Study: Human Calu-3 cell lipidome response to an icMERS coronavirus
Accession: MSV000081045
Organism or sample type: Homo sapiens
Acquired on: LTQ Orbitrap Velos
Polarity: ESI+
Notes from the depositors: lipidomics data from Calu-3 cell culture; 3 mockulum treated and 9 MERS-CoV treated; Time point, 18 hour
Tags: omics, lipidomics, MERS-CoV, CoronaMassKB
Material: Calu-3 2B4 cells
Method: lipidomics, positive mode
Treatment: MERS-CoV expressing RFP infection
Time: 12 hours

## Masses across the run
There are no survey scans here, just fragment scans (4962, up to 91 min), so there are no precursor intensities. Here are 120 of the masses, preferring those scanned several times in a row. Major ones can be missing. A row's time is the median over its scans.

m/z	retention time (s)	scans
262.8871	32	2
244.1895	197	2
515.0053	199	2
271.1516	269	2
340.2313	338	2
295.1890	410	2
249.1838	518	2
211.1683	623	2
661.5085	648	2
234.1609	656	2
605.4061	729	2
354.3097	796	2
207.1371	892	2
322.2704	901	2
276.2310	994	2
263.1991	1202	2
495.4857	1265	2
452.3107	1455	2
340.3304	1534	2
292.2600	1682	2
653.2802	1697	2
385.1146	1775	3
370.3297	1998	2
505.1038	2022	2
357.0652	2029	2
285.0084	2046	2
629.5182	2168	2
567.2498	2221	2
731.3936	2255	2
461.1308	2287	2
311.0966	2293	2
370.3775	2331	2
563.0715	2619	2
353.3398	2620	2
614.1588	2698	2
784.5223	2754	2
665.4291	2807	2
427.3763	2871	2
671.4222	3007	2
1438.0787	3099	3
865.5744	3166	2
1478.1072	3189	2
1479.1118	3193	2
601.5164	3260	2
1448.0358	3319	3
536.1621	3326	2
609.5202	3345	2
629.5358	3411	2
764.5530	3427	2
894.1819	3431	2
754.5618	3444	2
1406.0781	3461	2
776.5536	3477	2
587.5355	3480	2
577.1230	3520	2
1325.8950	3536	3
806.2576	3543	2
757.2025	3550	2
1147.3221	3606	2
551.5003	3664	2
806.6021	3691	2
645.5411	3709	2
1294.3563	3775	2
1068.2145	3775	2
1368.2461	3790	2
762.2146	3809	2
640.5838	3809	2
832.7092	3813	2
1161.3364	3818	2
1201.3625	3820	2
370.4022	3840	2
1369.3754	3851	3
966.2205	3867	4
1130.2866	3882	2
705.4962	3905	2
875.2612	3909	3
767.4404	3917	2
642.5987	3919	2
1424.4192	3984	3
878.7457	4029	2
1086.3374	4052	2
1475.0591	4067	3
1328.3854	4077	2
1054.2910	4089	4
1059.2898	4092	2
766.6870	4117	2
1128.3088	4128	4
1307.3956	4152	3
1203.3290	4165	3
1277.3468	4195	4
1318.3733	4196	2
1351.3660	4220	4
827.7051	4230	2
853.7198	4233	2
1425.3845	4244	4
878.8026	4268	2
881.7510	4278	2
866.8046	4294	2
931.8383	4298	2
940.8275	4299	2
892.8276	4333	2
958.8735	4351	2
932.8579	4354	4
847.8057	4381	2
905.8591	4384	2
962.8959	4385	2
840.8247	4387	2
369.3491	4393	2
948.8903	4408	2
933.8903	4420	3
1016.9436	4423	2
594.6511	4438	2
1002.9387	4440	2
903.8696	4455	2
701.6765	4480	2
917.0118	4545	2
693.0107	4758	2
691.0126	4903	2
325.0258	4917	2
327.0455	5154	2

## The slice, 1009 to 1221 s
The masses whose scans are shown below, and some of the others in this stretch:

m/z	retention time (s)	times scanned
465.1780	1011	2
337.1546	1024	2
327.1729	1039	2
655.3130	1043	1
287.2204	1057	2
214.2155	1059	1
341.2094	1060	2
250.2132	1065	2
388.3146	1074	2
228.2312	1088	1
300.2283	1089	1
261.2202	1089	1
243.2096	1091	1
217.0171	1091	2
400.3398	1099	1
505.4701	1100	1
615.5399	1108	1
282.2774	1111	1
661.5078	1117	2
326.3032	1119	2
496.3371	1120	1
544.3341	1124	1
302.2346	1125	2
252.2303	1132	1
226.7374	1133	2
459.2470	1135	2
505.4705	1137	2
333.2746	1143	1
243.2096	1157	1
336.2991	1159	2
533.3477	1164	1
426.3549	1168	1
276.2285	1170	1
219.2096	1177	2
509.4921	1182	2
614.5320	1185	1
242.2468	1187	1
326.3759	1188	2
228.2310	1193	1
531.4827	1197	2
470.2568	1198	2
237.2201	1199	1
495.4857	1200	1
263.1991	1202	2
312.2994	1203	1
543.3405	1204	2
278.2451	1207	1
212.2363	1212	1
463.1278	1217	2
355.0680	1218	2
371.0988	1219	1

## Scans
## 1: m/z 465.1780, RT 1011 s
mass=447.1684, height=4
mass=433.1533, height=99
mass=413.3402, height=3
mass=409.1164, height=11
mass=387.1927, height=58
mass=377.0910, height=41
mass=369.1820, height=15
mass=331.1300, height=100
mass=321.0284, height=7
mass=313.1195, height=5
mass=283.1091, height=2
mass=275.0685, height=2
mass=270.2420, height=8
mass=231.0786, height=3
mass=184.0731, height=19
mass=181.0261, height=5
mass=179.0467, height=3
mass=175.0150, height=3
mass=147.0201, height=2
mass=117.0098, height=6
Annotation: Formula candidates: C20H35O8P2+ 0.60. Top candidate: [M+H]+ of C20H34O8P2. Precursor loses CH4O to 433.1533, C4H8 to 409.1164.

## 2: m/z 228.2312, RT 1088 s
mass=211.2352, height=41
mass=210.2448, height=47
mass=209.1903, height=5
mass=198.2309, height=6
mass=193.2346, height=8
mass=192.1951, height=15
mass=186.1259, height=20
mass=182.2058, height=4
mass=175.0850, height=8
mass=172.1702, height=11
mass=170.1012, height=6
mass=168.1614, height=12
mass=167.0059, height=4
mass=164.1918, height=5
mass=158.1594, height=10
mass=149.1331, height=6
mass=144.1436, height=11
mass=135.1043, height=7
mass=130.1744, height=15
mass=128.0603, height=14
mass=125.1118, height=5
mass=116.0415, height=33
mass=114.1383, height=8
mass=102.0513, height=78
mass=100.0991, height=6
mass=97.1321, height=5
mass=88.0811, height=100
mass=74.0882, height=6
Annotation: Tentative composition C14H30NO+. A better scan would help confirm this. Much of the strong signal is not assigned to this ion.

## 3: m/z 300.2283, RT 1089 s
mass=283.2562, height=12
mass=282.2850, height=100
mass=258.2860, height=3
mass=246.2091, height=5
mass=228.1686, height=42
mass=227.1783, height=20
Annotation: Tentative composition C18H31NNaO+. Another ion of the same compound would help confirm this. Much of the strong signal is not assigned to this ion.

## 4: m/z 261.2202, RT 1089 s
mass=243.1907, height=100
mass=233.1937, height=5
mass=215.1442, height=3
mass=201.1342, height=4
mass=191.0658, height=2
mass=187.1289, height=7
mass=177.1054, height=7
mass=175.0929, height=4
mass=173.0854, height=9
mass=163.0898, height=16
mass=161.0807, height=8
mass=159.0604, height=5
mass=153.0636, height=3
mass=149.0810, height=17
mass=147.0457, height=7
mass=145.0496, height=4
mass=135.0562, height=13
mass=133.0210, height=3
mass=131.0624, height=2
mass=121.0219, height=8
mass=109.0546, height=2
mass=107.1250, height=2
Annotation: Tentative composition C18H29O+. A better scan would help confirm this. Much of the strong signal is not assigned to this ion.

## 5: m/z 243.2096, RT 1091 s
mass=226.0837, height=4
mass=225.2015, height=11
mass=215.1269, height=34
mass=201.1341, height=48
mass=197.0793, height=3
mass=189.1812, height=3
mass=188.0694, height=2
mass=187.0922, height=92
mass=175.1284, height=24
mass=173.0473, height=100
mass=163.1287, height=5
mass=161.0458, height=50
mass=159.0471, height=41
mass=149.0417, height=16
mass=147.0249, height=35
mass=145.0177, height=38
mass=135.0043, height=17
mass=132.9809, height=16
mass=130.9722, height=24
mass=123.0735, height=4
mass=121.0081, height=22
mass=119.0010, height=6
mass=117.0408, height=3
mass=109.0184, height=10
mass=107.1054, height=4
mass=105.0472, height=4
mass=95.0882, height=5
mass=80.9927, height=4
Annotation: Tentative composition C18H27+. Another ion of the same compound would help confirm this. Much of the strong signal is not assigned to this ion.

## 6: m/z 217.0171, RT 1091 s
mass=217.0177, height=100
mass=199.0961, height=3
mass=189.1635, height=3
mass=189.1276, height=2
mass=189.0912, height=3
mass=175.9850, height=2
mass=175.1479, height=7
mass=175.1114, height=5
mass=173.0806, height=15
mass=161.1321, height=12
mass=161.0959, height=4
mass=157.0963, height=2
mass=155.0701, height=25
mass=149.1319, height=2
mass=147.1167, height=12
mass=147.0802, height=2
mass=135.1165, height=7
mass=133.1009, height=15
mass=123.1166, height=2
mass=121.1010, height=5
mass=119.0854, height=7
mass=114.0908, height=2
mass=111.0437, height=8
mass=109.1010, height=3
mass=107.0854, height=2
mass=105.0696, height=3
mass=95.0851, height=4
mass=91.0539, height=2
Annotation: Fragments with one fitting formula: 111.0437 C6H7O2+, 91.0539 C7H7+.

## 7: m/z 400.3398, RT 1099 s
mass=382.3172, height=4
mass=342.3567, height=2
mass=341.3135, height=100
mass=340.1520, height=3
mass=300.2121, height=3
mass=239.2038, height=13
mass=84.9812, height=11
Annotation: Tentative composition C23H46NO4+. Much of the strong signal is not assigned to this ion.

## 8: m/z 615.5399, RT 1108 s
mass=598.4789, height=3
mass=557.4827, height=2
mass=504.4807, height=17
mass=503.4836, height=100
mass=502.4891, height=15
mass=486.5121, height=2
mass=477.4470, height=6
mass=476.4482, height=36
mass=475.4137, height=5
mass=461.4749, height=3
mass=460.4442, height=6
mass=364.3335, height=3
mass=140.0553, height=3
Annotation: Reads as inorganic or metal-containing ion. A better scan would help confirm this. Confidence 0.74.

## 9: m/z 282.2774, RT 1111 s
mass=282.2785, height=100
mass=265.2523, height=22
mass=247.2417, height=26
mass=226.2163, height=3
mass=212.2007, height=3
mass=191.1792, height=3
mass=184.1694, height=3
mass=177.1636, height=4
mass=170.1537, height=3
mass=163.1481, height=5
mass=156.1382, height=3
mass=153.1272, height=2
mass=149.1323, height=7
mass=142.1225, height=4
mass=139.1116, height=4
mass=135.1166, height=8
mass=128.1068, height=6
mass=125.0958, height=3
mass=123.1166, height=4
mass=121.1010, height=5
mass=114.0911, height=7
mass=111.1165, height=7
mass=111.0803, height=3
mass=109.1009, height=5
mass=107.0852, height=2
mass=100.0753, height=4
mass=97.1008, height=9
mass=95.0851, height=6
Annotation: Assigned ions: 265.2523 C18H33O+, 247.2417 C18H31+, 97.1008 C7H13+. Tentatively the lipid FA 18:1 amide (C18H35NO, [M+H]+). Confidence 0.61.

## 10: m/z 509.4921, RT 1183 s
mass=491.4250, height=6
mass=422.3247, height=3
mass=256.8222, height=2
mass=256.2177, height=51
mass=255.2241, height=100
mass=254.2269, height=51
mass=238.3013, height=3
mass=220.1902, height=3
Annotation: Tentative composition C32H63N2O2+. The selected precursor is its M+2 isotope peak.

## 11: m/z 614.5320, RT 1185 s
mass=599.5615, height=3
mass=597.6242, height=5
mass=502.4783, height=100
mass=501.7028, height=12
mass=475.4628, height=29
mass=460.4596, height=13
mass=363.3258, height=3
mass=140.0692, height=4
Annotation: Tentative composition C36H72NO6+. A better scan would help confirm this.

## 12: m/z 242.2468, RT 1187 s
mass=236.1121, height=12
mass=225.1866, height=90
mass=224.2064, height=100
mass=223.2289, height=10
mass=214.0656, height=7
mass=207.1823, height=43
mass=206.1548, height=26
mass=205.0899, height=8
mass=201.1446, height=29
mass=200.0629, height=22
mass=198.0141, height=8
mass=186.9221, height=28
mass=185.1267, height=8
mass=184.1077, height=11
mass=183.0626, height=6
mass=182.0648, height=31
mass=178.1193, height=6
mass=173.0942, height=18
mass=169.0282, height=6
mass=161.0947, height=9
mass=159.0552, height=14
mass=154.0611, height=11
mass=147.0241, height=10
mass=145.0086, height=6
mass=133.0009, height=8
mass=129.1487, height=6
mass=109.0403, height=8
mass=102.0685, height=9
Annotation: Tentative composition C15H32NO+. A better scan would help confirm this. Much of the strong signal is not assigned to this ion.

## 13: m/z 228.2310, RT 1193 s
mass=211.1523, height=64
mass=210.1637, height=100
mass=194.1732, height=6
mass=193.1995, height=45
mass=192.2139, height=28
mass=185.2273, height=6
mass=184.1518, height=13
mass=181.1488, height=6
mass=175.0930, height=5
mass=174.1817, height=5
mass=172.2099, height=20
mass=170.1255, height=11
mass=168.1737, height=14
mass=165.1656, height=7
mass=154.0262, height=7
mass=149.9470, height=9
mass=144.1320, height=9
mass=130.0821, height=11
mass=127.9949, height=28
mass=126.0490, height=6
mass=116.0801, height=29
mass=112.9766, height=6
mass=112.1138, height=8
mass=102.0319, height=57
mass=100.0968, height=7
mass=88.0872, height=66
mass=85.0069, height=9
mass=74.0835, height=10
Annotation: Tentative composition C14H30NO+. A better scan would help confirm this. Much of the strong signal is not assigned to this ion.

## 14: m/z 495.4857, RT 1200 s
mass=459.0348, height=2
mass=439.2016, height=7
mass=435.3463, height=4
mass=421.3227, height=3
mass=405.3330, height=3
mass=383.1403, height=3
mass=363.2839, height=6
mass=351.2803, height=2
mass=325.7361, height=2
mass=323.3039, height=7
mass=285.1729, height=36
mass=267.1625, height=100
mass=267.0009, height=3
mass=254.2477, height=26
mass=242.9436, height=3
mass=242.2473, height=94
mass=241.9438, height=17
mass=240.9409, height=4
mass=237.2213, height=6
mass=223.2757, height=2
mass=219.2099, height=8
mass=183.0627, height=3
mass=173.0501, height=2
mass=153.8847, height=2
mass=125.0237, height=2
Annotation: Tentative composition C31H63N2O2+. A better scan would help confirm this.

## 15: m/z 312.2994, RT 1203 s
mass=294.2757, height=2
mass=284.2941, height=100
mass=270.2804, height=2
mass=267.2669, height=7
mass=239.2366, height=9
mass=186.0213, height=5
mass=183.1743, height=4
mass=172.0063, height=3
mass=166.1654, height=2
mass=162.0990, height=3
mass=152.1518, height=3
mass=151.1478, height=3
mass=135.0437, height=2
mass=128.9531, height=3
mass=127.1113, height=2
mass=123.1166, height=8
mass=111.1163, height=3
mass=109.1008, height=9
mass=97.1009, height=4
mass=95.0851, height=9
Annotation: Formula candidates: C18H38N3O+ 0.48. Fragments with one fitting formula: 123.1166 C9H15+, 109.1008 C8H13+, 95.0851 C7H11+.

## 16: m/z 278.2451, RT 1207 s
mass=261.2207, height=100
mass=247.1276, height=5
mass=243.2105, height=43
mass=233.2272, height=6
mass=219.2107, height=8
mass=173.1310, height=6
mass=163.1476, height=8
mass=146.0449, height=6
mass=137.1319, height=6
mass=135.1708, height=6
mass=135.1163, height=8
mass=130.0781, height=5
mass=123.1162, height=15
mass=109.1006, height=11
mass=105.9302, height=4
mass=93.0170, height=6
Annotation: Precursor loses NH3 to 261.2207.

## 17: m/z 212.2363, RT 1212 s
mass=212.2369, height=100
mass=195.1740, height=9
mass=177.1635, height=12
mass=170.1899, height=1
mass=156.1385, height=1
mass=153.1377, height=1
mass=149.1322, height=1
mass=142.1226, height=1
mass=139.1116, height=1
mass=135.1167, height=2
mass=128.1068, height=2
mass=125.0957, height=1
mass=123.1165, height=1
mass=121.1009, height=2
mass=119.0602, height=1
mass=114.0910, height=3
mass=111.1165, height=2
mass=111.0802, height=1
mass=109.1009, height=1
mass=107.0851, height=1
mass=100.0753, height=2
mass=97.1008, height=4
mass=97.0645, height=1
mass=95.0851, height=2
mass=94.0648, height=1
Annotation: Fragments with one fitting formula: 111.1165 C8H15+, 97.1008 C7H13+.

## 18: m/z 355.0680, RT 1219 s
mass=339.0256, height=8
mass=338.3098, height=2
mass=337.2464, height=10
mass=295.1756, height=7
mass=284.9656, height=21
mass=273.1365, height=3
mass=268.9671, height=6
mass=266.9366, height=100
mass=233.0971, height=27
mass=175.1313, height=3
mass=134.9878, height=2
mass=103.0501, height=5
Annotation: Reads as siloxane background ion. A better scan would help confirm this. Confidence 0.93.

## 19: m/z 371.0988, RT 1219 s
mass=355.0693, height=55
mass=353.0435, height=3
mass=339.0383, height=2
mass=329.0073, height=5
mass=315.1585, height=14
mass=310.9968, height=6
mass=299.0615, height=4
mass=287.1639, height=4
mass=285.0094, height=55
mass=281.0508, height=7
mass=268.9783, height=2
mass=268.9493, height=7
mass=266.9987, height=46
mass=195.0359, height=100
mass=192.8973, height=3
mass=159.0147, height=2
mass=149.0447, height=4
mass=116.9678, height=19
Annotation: Reads as siloxane background ion. Confidence 0.95.

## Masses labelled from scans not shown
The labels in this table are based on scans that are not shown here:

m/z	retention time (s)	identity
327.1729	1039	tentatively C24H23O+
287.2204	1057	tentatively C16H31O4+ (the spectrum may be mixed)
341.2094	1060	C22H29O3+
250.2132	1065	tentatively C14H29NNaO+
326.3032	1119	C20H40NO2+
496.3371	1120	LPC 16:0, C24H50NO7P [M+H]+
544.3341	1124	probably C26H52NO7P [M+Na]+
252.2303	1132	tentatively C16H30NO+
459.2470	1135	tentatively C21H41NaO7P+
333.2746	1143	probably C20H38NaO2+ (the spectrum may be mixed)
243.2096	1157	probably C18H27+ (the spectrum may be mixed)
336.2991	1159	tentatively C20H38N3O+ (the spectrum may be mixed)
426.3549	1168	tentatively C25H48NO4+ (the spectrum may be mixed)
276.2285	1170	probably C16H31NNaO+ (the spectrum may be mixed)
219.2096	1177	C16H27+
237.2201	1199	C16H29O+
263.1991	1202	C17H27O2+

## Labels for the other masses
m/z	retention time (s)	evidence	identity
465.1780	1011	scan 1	unknown
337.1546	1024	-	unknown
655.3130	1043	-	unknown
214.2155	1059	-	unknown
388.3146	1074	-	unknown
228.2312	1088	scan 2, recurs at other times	tentatively C14H30NO+ (the spectrum may be mixed) (perhaps background, or a peak's tail)
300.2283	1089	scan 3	tentatively C18H31NNaO+ (the spectrum may be mixed)
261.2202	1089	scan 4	tentatively C18H29O+ (the spectrum may be mixed)
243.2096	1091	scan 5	tentatively C18H27+ (the spectrum may be mixed)
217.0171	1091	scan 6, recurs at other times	unknown (perhaps background, or a peak's tail)
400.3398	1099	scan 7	tentatively C23H46NO4+ (the spectrum may be mixed)
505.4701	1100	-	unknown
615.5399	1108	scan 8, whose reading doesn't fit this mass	unknown
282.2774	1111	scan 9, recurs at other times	tentatively FA 18:1 amide, C18H35NO [M+H]+, usually a lab contaminant (perhaps background, or a peak's tail)
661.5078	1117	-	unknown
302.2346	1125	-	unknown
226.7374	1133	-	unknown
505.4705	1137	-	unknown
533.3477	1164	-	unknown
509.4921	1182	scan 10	perhaps an isotope peak of C32H63N2O2+
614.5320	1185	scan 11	tentatively C36H72NO6+
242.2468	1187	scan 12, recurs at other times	tentatively C15H32NO+ (the spectrum may be mixed) (perhaps background, or a peak's tail)
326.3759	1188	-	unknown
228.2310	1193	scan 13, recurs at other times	tentatively C14H30NO+ (the spectrum may be mixed) (perhaps background, or a peak's tail)
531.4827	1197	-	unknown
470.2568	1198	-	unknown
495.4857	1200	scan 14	tentatively C31H63N2O2+
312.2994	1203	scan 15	unknown
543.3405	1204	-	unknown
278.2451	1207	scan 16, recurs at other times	unknown (perhaps background, or a peak's tail)
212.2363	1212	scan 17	unknown
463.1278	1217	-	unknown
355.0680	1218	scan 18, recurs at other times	probably a siloxane background ion (perhaps background, or a peak's tail)
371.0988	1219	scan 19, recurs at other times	probably a siloxane background ion (perhaps background, or a peak's tail)